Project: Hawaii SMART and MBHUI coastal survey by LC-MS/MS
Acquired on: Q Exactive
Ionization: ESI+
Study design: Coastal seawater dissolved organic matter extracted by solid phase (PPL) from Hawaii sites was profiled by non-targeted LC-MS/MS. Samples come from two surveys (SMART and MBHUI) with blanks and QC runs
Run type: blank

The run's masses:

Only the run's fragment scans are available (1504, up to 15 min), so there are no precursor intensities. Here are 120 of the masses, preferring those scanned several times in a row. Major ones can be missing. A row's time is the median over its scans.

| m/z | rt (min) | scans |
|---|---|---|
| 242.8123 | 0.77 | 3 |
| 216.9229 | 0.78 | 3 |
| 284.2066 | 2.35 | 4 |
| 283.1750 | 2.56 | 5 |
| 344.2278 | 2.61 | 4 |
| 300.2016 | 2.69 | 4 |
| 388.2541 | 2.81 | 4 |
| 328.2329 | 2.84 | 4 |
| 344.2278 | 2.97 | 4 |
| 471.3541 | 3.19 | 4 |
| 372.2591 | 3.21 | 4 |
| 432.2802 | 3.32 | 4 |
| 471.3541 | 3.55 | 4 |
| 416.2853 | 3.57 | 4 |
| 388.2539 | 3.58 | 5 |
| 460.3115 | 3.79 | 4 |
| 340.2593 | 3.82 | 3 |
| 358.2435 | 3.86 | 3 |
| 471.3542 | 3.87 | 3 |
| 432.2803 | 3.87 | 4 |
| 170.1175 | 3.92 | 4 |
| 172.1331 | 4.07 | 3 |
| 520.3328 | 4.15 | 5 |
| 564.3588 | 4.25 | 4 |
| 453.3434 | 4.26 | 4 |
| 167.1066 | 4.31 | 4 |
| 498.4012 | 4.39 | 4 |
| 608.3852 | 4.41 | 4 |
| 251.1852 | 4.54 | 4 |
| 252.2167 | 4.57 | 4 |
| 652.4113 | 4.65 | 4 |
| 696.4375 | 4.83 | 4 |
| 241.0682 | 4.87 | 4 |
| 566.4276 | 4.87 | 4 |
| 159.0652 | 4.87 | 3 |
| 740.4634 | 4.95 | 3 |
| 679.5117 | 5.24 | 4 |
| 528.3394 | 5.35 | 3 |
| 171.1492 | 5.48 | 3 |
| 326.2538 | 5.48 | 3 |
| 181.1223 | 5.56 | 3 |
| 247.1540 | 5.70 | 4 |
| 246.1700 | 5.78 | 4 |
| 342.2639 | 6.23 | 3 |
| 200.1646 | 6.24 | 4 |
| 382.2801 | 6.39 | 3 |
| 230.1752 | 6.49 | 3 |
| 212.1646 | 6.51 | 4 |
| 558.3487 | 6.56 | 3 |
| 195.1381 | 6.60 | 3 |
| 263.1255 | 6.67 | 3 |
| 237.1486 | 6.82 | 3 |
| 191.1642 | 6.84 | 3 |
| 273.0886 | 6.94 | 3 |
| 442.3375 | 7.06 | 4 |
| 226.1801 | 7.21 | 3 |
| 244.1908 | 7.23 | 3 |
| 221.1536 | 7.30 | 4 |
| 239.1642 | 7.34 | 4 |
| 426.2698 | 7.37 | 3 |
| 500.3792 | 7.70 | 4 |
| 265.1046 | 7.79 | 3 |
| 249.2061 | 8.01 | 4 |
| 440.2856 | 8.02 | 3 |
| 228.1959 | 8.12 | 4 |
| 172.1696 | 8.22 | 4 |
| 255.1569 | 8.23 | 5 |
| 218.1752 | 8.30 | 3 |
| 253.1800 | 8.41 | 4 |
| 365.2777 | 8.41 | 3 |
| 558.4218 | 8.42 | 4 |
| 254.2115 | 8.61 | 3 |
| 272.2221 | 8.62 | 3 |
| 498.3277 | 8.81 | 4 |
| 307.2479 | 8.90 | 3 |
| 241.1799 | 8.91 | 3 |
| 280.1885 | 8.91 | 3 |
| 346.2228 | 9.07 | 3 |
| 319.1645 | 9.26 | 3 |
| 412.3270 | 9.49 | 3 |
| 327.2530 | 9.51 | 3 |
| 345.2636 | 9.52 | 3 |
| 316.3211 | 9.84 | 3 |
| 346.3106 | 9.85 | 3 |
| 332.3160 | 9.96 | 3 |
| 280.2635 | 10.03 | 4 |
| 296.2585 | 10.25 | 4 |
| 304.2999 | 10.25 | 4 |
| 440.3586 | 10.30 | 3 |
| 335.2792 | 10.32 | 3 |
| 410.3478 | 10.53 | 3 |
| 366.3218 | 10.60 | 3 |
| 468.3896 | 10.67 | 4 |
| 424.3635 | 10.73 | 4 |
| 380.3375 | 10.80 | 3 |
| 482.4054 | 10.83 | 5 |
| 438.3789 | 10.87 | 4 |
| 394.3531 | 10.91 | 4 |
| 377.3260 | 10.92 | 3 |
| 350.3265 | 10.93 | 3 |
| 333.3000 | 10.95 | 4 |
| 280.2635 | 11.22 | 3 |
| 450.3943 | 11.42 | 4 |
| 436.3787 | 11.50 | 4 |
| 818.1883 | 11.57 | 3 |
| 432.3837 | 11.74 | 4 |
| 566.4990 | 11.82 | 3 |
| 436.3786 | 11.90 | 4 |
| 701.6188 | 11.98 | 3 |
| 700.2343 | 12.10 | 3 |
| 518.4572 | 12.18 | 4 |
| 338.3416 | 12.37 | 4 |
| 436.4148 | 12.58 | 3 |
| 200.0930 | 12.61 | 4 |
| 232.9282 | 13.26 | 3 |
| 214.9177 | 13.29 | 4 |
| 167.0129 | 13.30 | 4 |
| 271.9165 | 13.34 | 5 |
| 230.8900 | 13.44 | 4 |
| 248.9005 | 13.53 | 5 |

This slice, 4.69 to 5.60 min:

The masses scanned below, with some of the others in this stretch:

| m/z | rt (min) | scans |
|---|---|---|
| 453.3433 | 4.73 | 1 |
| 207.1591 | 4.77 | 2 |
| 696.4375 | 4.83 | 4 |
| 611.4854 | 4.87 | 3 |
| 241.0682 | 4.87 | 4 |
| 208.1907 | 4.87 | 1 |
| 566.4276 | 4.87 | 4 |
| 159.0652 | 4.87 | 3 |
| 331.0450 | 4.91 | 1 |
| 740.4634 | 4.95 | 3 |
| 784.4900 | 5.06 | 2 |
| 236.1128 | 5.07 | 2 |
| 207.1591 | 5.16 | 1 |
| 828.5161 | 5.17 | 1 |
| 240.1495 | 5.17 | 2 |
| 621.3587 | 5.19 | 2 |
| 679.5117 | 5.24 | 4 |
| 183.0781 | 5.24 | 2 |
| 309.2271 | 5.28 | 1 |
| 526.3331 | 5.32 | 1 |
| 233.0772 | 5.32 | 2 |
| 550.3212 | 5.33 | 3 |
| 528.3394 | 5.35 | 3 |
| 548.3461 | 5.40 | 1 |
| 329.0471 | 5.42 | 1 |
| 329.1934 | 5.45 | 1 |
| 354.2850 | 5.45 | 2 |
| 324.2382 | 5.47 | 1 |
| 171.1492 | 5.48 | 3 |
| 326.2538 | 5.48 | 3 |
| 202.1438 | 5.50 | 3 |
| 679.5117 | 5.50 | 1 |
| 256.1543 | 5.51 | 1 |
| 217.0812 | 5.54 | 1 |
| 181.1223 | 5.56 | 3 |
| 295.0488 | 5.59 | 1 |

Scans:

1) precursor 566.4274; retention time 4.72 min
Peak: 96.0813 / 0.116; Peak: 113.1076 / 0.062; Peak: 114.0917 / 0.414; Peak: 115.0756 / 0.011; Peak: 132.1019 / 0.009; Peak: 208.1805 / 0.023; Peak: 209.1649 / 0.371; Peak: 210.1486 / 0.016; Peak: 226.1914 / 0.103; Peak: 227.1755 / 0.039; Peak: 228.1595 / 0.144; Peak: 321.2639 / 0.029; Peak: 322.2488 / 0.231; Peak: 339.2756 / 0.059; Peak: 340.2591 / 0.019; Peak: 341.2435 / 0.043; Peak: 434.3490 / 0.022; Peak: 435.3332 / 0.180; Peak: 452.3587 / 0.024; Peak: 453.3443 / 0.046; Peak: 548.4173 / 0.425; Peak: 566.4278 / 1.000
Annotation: [M+H]+ of C30H55N5O5; best candidate, uncertain: O=C1CCCCCNC(=O)CCCCCNC(=O)CCCCCNC(=O)CCCCCNC(=O)CCCCCN1.
Fragment ions: 96.0813 = C6H10N+; 113.1076 = C6H13N2+; 114.0917 = C6H12NO+; 209.1649 = C12H21N2O+; 226.1914 = C12H24N3O+; 227.1755 = C12H23N2O2+; 228.1595 = C12H22NO3+; 321.2639 = C17H37O5+; 339.2756 = C18H35N4O2+; 341.2435 = C16H31N5O3+•; 434.3490 = C24H44N5O2+; 435.3332 = C24H43N4O3+; 453.3443 = C24H45N4O4+; 548.4173 = C30H54N5O4+ (H2O lost); 566.4278 = C30H56N5O5+ (precursor)
Structure candidates for C30H55N5O5 [M+H]+, most likely first: O=C1CCCCCNC(=O)CCCCCNC(=O)CCCCCNC(=O)CCCCCNC(=O)CCCCCN1: 0.58; none of these: 0.42

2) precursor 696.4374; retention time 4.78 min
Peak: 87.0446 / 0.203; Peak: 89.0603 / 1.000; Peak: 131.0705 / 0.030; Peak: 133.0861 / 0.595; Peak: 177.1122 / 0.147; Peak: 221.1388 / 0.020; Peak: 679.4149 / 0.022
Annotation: [M+NH4]+ of C30H62O16, probably HO-PEG15-OH, OCCOCCOCCOCCOCCOCCOCCOCCOCCOCCOCCOCCOCCOCCOCCO.
Fragment ions: 87.0446 = C4H7O2+; 89.0603 = C4H9O2+ (*CCOCCO); 133.0861 = C6H13O3+ (*CCOCCOCCO); 177.1122 = C8H17O4+ (*CCOCCOCCOCCO)
Structure candidates for C30H62O16 [M+NH4]+, most likely first: HO-PEG15-OH, OCCOCCOCCOCCOCCOCCOCCOCCOCCOCCOCCOCCOCCOCCOCCO: 0.89; none of these: 0.11

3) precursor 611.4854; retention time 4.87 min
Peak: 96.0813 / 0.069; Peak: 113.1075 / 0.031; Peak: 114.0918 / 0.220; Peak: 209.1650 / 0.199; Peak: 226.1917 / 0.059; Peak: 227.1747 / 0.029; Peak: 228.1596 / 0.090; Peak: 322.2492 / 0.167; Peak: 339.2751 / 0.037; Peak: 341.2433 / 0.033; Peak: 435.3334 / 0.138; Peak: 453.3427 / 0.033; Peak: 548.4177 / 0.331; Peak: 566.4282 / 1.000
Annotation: Mass differences fit C2H7N to 566.4282. By mass alone: 114.0918 C6H12NO+, 96.0813 C6H10N+.

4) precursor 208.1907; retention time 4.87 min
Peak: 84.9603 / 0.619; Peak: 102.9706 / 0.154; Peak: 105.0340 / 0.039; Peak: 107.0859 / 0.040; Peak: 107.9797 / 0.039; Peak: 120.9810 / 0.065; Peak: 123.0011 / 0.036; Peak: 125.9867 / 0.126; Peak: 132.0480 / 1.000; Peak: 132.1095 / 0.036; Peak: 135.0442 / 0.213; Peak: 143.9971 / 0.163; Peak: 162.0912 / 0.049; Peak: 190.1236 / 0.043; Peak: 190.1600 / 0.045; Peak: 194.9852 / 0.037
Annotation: Tentative composition C10H26NO3+. The call may need more than this one scan. Some main peaks are unassigned, so the spectrum may be mixed.

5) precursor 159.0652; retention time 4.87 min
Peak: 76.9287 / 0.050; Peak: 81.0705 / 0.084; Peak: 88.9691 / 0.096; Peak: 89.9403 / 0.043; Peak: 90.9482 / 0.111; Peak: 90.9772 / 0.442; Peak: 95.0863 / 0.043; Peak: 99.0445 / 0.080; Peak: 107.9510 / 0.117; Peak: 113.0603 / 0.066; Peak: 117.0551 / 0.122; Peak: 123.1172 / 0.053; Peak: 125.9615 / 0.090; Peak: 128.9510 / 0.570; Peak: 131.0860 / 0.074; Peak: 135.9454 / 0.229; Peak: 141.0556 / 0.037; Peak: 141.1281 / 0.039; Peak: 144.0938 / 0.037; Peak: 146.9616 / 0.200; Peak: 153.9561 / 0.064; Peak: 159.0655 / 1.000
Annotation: Tentative composition C7H11O4+. A better scan would help confirm this. Some main peaks are unassigned, so the spectrum may be mixed.

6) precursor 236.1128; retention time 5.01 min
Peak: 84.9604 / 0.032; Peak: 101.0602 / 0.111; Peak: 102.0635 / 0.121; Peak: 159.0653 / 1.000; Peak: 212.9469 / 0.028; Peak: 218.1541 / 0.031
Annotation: [M+NH4]+ of C9H14O6, probably triacetin, CC(=O)OCC(COC(C)=O)OC(C)=O.
Fragment ions: 101.0602 = C5H9O2+; 159.0653 = C7H11O4+ (C2H7NO2 lost)
Structure candidates for C9H14O6 [M+NH4]+, most likely first: triacetin, CC(=O)OCC(COC(C)=O)OC(C)=O: 0.73; 1,1-diacetyloxypropan-2-yl acetate, CC(=O)OC(C)C(OC(C)=O)OC(C)=O: 0.06; none of these: 0.21

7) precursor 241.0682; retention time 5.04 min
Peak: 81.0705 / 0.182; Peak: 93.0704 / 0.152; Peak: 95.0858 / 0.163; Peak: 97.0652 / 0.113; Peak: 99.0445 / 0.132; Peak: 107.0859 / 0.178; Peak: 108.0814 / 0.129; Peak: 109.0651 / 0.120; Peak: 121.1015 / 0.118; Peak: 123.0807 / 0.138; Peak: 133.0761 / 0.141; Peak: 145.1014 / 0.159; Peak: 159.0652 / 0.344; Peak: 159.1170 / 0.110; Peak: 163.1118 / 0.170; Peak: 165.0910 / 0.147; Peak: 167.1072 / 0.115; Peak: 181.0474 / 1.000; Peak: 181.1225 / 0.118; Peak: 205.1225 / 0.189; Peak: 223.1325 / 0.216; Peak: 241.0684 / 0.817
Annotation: [M+Na]+ of C9H14O6; a weak lead is triacetin, CC(=O)OCC(COC(C)=O)OC(C)=O or something close to it.
Fragment ions: 81.0705 = C6H9+; 93.0704 = C7H9+; 95.0858 = C7H11+; 97.0652 = C6H9O+; 99.0445 = C5H7O2+; 109.0651 = C7H9O+; 123.0807 = C8H11O+; 159.0652 = C7H11O4+ (C2H3NaO2 lost); 181.0474 = C7H10NaO4+ (C2H4O2 lost); 241.0684 = C9H14NaO6+ (precursor)
Structure candidates for C9H14O6 [M+Na]+, most likely first: triacetin, CC(=O)OCC(COC(C)=O)OC(C)=O: 0.30; none of these: 0.70

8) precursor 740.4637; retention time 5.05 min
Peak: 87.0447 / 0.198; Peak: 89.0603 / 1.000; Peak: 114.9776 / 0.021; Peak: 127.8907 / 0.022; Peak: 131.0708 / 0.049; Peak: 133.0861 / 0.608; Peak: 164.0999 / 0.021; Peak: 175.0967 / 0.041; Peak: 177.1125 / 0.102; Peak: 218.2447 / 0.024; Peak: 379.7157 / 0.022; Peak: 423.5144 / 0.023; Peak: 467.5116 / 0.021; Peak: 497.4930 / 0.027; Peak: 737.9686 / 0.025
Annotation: [M+NH4]+ of C32H66O17, probably HO-PEG16-OH, OCCOCCOCCOCCOCCOCCOCCOCCOCCOCCOCCOCCOCCOCCOCCOCCO.
Fragment ions: 87.0447 = C4H7O2+; 89.0603 = C4H9O2+ (*CCOCCO); 131.0708 = C6H11O3+; 133.0861 = C6H13O3+ (*CCOCCOCCO); 175.0967 = C8H15O4+; 177.1125 = C8H17O4+ (*CCOCCOCCOCCO)
Structure candidates for C32H66O17 [M+NH4]+, most likely first: HO-PEG16-OH, OCCOCCOCCOCCOCCOCCOCCOCCOCCOCCOCCOCCOCCOCCOCCOCCO: 0.83; none of these: 0.17

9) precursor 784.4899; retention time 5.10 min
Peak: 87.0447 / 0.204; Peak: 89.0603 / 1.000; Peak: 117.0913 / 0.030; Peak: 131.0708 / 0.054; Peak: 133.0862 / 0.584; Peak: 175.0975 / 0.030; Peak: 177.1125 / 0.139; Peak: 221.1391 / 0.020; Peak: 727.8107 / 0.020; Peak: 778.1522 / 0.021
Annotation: [M+NH4]+ of C34H70O18, probably HO-PEG17-OH, OCCOCCOCCOCCOCCOCCOCCOCCOCCOCCOCCOCCOCCOCCOCCOCCOCCO.
Fragment ions: 87.0447 = C4H7O2+; 89.0603 = C4H9O2+ (*CCOCCO); 131.0708 = C6H11O3+; 133.0862 = C6H13O3+ (*CCOCCOCCO); 177.1125 = C8H17O4+ (*CCOCCOCCOCCO)
Structure candidates for C34H70O18 [M+NH4]+, most likely first: HO-PEG17-OH, OCCOCCOCCOCCOCCOCCOCCOCCOCCOCCOCCOCCOCCOCCOCCOCCOCCO: 0.87; none of these: 0.13

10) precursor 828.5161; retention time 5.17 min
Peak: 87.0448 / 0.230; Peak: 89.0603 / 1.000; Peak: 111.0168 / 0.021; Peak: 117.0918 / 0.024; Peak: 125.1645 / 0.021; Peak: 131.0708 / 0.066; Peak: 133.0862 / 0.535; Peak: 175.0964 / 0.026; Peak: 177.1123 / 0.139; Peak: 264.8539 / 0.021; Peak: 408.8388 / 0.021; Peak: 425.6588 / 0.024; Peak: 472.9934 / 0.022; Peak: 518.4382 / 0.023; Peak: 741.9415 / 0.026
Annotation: [M+NH4]+ of C36H74O19; best candidate, uncertain: OCCOCCOCCOCCOCCOCCOCCOCCOCCOCCOCCOCCOCCOCCOCCOCCOCCOCCO. Class: Organooxygen compounds.
Fragment ions: 87.0448 = C4H7O2+; 89.0603 = C4H9O2+; 131.0708 = C6H11O3+; 133.0862 = C6H13O3+; 177.1123 = C8H17O4+
Structure candidates for C36H74O19 [M+NH4]+, most likely first: OCCOCCOCCOCCOCCOCCOCCOCCOCCOCCOCCOCCOCCOCCOCCOCCOCCOCCO: 0.70; none of these: 0.30

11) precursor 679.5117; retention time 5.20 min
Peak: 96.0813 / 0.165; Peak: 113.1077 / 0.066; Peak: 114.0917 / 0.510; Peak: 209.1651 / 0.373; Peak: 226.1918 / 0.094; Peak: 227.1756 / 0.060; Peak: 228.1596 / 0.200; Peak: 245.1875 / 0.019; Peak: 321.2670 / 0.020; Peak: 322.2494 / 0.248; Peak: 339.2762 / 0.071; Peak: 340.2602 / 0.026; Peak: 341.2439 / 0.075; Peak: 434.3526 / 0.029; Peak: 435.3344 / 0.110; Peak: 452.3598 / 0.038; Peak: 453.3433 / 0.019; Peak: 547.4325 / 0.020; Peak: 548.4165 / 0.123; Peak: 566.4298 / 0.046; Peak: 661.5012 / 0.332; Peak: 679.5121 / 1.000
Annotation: Tentative composition C36H67N6O6+. A better scan would help confirm this.
Fragment ions: 96.0813 = C6H10N+; 113.1077 = C6H13N2+; 114.0917 = C6H12NO+; 209.1651 = C12H21N2O+; 226.1918 = C12H24N3O+; 227.1756 = C12H23N2O2+; 228.1596 = C12H22NO3+; 322.2494 = C18H32N3O2+; 339.2762 = C18H35N4O2+; 340.2602 = C18H34N3O3+; 341.2439 = C18H33N2O4+; 435.3344 = C24H43N4O3+; 452.3598 = C24H46N5O3+; 566.4298 = C30H56N5O5+; 661.5012 = C36H65N6O5+ (H2O lost); 679.5121 = C36H67N6O6+ (precursor)

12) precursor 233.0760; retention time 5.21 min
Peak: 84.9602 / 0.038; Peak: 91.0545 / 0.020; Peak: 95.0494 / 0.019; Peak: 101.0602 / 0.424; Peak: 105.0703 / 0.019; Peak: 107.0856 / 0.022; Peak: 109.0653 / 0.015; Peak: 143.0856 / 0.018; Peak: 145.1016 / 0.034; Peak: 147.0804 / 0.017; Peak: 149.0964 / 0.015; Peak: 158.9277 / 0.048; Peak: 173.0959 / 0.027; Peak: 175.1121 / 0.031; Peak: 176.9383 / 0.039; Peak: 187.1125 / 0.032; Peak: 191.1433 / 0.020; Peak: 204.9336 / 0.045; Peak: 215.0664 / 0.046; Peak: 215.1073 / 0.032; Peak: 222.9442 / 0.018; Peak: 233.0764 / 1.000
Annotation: Mass differences fit H2O to 215.0664. By mass alone: 145.1016 C11H13+, 107.0856 C8H11+, 101.0602 C5H9O2+. Ranked ion formulas (unconfirmed): C10H18O2PS+, score 0.09.

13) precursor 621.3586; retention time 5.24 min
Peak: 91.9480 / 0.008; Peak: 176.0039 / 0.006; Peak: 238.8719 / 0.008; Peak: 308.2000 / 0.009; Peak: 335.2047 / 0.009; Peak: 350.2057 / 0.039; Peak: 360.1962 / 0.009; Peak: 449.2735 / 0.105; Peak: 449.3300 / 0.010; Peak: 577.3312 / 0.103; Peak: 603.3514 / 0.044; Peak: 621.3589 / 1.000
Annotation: Ion C28H50N6NaO8+, likely [M+Na]+ of C28H50N6O8; structure open.
Fragment ions: 308.2000 = C19H27NNaO+; 335.2047 = C12H27N6O5+; 449.2735 = C18H37N6O7+; 603.3514 = C28H48N6NaO7+ (H2O lost); 621.3589 = C28H50N6NaO8+ (precursor)

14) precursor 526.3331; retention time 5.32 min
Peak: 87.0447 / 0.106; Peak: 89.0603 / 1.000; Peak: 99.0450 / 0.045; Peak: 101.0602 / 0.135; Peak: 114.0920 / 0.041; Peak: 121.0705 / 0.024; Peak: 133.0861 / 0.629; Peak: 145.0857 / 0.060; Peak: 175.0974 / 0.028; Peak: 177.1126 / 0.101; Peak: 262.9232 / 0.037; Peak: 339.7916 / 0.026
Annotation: By mass alone: 133.0861 C6H13O3+, 101.0602 C5H9O2+, 89.0603 C4H9O2+, 87.0447 C4H7O2+. Commonly read as 133.0861 (polyethylene glycol unit), 89.0603 (polyethylene glycol unit), though other structures fit.

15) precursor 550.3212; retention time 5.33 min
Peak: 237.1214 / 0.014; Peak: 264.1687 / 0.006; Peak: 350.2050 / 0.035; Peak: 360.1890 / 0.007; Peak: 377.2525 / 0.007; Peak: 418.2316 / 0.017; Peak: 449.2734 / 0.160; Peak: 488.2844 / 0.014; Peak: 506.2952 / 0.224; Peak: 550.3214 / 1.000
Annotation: Ion C25H45N5NaO7+, likely [M+Na]+ of C25H45N5O7; structure open.
Fragment ions: 237.1214 = C10H18N2NaO3+; 350.2050 = C13H28N5O6+; 488.2844 = C23H39N5NaO5+ (C2H6O2 lost); 506.2952 = C23H41N5NaO6+ (C2H4O lost); 550.3214 = C25H45N5NaO7+ (precursor)

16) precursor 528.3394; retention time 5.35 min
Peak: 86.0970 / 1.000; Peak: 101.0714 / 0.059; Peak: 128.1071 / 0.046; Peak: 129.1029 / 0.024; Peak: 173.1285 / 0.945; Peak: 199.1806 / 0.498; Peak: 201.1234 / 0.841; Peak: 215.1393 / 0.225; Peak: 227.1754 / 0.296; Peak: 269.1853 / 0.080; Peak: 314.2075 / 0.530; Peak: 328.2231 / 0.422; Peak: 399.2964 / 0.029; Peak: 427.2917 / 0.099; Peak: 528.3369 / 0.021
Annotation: Comes out with scan 15, and the two masses fit one molecule, C25H45N5O7, as [M+Na]+ there and [M+H]+ here. So this ion is probably C25H46N5O7+.
Fragment ions: 86.0970 = C5H12N+; 101.0714 = C4H9N2O+; 128.1071 = C7H14NO+; 173.1285 = C8H17N2O2+; 199.1806 = C11H23N2O+; 201.1234 = C9H17N2O3+; 215.1393 = C10H19N2O3+; 227.1754 = C12H23N2O2+; 314.2075 = C15H28N3O4+; 328.2231 = C16H30N3O4+; 427.2917 = C21H39N4O5+; 528.3369 = C25H46N5O7+ (precursor)

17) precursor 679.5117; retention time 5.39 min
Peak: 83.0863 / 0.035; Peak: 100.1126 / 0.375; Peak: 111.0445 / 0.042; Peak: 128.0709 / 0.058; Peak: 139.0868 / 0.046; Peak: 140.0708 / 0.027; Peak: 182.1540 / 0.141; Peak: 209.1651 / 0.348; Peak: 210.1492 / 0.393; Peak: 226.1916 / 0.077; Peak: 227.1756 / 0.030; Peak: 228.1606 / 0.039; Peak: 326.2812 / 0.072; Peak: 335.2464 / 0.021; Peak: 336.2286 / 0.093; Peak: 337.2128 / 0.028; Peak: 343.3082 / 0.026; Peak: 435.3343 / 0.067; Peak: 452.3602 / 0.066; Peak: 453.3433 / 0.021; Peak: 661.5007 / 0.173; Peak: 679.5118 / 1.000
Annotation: [M+H]+ of C36H66N6O6; a weak lead is O=C1CCCCC(=O)NCCCCCCNC(=O)CCCCC(=O)NCCCCCCNC(=O)CCCCC(=O)NCCCCCCN1 or something close to it.
Fragment ions: 83.0863 = C6H11+; 100.1126 = C6H14N+; 111.0445 = C6H7O2+; 128.0709 = C6H10NO2+; 139.0868 = C7H11N2O+; 140.0708 = C7H10NO2+; 182.1540 = C11H20NO+; 209.1651 = C12H21N2O+; 210.1492 = C12H20NO2+; 226.1916 = C12H24N3O+; 227.1756 = C12H23N2O2+; 228.1606 = C12H22NO3+; 326.2812 = C18H36N3O2+; 336.2286 = C18H30N3O3+; 337.2128 = C18H29N2O4+; 343.3082 = C18H39N4O2+; 435.3343 = C24H43N4O3+; 452.3602 = C24H46N5O3+; 679.5118 = C36H67N6O6+ (precursor)
Structure candidates for C36H66N6O6 [M+H]+, most likely first: O=C1CCCCC(=O)NCCCCCCNC(=O)CCCCC(=O)NCCCCCCNC(=O)CCCCC(=O)NCCCCCCN1: 0.35; none of these: 0.65

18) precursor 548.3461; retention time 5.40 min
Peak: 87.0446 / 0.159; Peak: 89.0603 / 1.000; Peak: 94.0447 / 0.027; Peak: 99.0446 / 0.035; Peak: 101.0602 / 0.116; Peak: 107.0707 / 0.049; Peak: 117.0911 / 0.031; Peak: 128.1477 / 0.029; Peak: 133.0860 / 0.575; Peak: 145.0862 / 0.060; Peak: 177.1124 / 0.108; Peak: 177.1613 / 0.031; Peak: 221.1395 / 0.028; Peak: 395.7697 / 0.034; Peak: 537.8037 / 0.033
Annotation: By mass alone: 145.0862 C7H13O3+, 133.0860 C6H13O3+, 101.0602 C5H9O2+, 89.0603 C4H9O2+, 87.0446 C4H7O2+. Commonly read as 133.0860 (polyethylene glycol unit), 89.0603 (polyethylene glycol unit), though other structures fit.

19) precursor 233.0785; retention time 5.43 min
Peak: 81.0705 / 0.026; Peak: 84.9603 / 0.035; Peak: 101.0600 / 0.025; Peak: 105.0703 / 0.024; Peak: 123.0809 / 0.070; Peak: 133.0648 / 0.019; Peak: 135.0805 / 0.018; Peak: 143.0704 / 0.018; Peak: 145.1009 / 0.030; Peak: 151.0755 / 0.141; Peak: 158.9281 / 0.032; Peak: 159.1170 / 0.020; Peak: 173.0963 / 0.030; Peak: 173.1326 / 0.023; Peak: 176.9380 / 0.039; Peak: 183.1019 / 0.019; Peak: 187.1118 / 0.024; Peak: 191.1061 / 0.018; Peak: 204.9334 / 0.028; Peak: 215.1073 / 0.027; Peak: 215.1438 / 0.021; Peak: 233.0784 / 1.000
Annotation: Tentative composition C11H14NaO4+.
Fragment ions: 81.0705 = C6H9+; 101.0600 = C5H9O2+; 105.0703 = C8H9+; 123.0809 = C8H11O+; 133.0648 = C9H9O+; 135.0805 = C9H11O+ (C2H3NaO3 lost); 143.0704 = C7H11O3+ (C4H3NaO lost); 151.0755 = C9H11O2+ (C2H3NaO2 lost); 233.0784 = C11H14NaO4+ (precursor)

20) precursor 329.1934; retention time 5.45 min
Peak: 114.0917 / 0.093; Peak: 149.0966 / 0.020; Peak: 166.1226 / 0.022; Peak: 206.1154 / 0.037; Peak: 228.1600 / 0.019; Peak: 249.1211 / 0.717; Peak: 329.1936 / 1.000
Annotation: Composition C15H30NaO6+; not identified further. Another ion of the same compound would help confirm this.

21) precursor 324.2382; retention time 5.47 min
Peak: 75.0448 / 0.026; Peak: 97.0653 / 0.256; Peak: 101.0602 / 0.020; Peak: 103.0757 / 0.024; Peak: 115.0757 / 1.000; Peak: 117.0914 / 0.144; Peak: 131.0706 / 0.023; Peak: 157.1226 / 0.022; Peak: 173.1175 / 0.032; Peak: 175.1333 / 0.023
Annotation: Ion C15H34NO6+, likely [M+NH4]+ of C15H30O6; structure open.
Fragment ions: 97.0653 = C6H9O+; 115.0757 = C6H11O2+; 117.0914 = C6H13O2+

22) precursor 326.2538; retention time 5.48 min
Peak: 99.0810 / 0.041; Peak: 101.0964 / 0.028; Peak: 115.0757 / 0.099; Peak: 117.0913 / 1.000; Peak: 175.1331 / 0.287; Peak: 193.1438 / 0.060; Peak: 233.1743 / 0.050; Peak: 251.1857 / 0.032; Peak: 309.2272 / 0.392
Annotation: [M+NH4]+ of C15H32O6; a weak lead is PPG (5), CC(O)COC(C)COC(C)COC(C)COC(C)CO or something close to it.
Fragment ions: 99.0810 = C6H11O+; 115.0757 = C6H11O2+; 117.0913 = C6H13O2+; 175.1331 = C9H19O3+; 193.1438 = C9H21O4+
Structure candidates for C15H32O6 [M+NH4]+, most likely first: PPG (5), CC(O)COC(C)COC(C)COC(C)COC(C)CO: 0.33; OCCCOCCCOCCCOCCCOCCCO: 0.22; CC(O)COCC(C)OCC(C)OCC(C)OCC(C)O (in silico): 0.06; CC(O)COC(C)COCC(C)OCC(C)OCC(C)O: 0.04; CC(O)COCC(C)OC(C)COCC(C)OC(C)CO: 0.03; none of these: 0.32

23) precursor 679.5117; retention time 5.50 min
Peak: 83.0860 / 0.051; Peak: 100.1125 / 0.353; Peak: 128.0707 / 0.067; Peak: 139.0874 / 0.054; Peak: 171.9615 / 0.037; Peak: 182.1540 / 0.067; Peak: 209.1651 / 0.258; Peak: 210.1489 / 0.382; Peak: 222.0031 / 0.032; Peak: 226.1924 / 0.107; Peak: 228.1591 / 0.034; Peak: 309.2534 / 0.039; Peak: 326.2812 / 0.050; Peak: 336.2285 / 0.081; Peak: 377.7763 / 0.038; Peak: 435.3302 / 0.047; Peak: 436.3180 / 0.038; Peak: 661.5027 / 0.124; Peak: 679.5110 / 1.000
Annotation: [M+H]+ of C36H66N6O6; a weak lead is O=C1CCCCC(=O)NCCCCCCNC(=O)CCCCC(=O)NCCCCCCNC(=O)CCCCC(=O)NCCCCCCN1 or something close to it. Class: Lactams.
Fragment ions: 83.0860 = C6H11+; 100.1125 = C6H14N+; 128.0707 = C6H10NO2+; 139.0874 = C7H11N2O+; 182.1540 = C11H20NO+; 209.1651 = C12H21N2O+; 210.1489 = C12H20NO2+; 226.1924 = C12H24N3O+; 309.2534 = C16H31N5O+•; 326.2812 = C18H36N3O2+; 336.2285 = C18H30N3O3+; 435.3302 = C19H43N6O5+; 436.3180 = C24H42N3O4+; 661.5027 = C36H65N6O5+ (H2O lost); 679.5110 = C36H67N6O6+ (precursor)
Structure candidates for C36H66N6O6 [M+H]+, most likely first: O=C1CCCCC(=O)NCCCCCCNC(=O)CCCCC(=O)NCCCCCCNC(=O)CCCCC(=O)NCCCCCCN1: 0.35; none of these: 0.65

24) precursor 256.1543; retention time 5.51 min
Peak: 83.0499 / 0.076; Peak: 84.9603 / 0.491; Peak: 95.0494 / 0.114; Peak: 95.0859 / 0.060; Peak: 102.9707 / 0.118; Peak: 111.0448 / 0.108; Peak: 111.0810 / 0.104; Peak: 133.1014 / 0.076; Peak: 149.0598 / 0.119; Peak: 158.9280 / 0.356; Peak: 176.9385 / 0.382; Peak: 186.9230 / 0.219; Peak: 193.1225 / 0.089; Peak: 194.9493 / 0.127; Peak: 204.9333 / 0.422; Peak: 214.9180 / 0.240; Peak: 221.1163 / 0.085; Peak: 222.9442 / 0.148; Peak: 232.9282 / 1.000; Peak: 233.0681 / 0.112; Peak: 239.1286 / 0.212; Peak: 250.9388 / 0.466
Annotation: Reads as inorganic or metal-containing ion.

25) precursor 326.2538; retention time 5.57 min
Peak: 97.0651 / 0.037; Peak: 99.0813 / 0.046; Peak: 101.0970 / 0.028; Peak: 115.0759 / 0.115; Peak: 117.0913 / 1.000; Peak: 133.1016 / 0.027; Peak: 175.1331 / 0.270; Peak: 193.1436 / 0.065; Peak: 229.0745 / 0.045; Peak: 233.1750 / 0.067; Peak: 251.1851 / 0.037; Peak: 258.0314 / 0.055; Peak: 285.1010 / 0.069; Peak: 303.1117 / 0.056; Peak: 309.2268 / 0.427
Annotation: [M+NH4]+ of C15H32O6; a weak lead is PPG (5), CC(O)COC(C)COC(C)COC(C)COC(C)CO or something close to it.
Fragment ions: 99.0813 = C6H11O+; 115.0759 = C6H11O2+; 117.0913 = C6H13O2+; 175.1331 = C9H19O3+; 193.1436 = C9H21O4+; 233.1750 = C12H25O4+
Structure candidates for C15H32O6 [M+NH4]+, most likely first: PPG (5), CC(O)COC(C)COC(C)COC(C)COC(C)CO: 0.33; OCCCOCCCOCCCOCCCOCCCO: 0.22; CC(O)COCC(C)OCC(C)OCC(C)OCC(C)O (in silico): 0.06; CC(O)COC(C)COCC(C)OCC(C)OCC(C)O: 0.04; CC(O)COCC(C)OC(C)COCC(C)OC(C)CO: 0.03; none of these: 0.32

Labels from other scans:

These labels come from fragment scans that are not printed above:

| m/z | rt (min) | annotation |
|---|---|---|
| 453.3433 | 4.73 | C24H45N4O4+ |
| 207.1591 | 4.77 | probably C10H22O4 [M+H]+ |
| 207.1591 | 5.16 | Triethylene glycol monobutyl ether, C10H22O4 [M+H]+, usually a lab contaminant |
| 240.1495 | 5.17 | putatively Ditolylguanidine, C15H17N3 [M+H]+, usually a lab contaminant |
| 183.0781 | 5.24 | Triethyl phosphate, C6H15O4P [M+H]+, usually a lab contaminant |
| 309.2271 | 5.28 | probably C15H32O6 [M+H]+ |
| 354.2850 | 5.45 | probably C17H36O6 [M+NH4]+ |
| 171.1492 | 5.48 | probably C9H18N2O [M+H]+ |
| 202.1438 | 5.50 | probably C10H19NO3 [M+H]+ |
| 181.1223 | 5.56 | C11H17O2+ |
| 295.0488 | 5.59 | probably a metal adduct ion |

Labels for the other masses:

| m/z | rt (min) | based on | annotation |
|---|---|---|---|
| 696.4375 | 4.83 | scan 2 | likely HO-PEG15-OH, C30H62O16 [M+NH4]+, usually a lab contaminant |
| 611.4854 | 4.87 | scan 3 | unknown |
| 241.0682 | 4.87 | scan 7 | tentatively triacetin or an isomer, C9H14O6 [M+Na]+ |
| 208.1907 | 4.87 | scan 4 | tentatively C10H26NO3+ (the spectrum may be mixed) |
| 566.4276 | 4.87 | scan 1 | tentatively O=C1CCCCCNC(=O)CCCCCNC(=O)CCCCCNC(=O)CCCCCNC(=O)CCCCCN1, C30H55N5O5 [M+H]+, usually a lab contaminant |
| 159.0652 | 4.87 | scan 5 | tentatively C7H11O4+ (the spectrum may be mixed) |
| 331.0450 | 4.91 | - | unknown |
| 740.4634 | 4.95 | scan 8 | likely HO-PEG16-OH, C32H66O17 [M+NH4]+, usually a lab contaminant |
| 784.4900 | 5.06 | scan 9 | likely HO-PEG17-OH, C34H70O18 [M+NH4]+, usually a lab contaminant |
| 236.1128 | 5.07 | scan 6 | likely triacetin, C9H14O6 [M+NH4]+ |
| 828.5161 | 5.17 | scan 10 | tentatively OCCOCCOCCOCCOCCOCCOCCOCCOCCOCCOCCOCCOCCOCCOCCOCCOCCOCCO, C36H74O19 [M+NH4]+, usually a lab contaminant |
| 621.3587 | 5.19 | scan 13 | probably C28H50N6O8 [M+Na]+ |
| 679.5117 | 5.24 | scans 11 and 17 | tentatively O=C1CCCCC(=O)NCCCCCCNC(=O)CCCCC(=O)NCCCCCCNC(=O)CCCCC(=O)NCCCCCCN1 or an isomer, C36H66N6O6 [M+H]+, usually a lab contaminant |
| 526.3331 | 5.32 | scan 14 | unknown |
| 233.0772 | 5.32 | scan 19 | tentatively C11H14NaO4+ |
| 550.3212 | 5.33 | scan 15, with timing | probably [M+Na]+ of the molecule that gives 528.3394 (C25H45N5O7) |
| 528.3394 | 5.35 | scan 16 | probably C25H45N5O7 [M+H]+ |
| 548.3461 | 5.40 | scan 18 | unknown |
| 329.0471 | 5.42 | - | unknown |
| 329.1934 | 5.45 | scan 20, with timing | probably [M+Na]+ of the molecule that gives 324.2382 (C15H30O6) |
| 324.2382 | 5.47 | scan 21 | probably C15H30O6 [M+NH4]+ |
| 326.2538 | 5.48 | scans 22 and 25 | tentatively PPG (5) or an isomer, C15H32O6 [M+NH4]+, usually a lab contaminant |
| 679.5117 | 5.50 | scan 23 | tentatively O=C1CCCCC(=O)NCCCCCCNC(=O)CCCCC(=O)NCCCCCCNC(=O)CCCCC(=O)NCCCCCCN1 or an isomer, C36H66N6O6 [M+H]+, usually a lab contaminant |
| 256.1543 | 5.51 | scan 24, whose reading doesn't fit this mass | unknown |
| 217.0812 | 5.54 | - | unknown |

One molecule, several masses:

- At 5.35 min, 2 masses probably come from one molecule, C25H45N5O7: 528.3394 [M+H]+ and 550.3212 [M+Na]+.
- At 5.47 min, 2 masses probably come from one molecule, C15H30O6: 324.2382 [M+NH4]+ and 329.1934 [M+Na]+.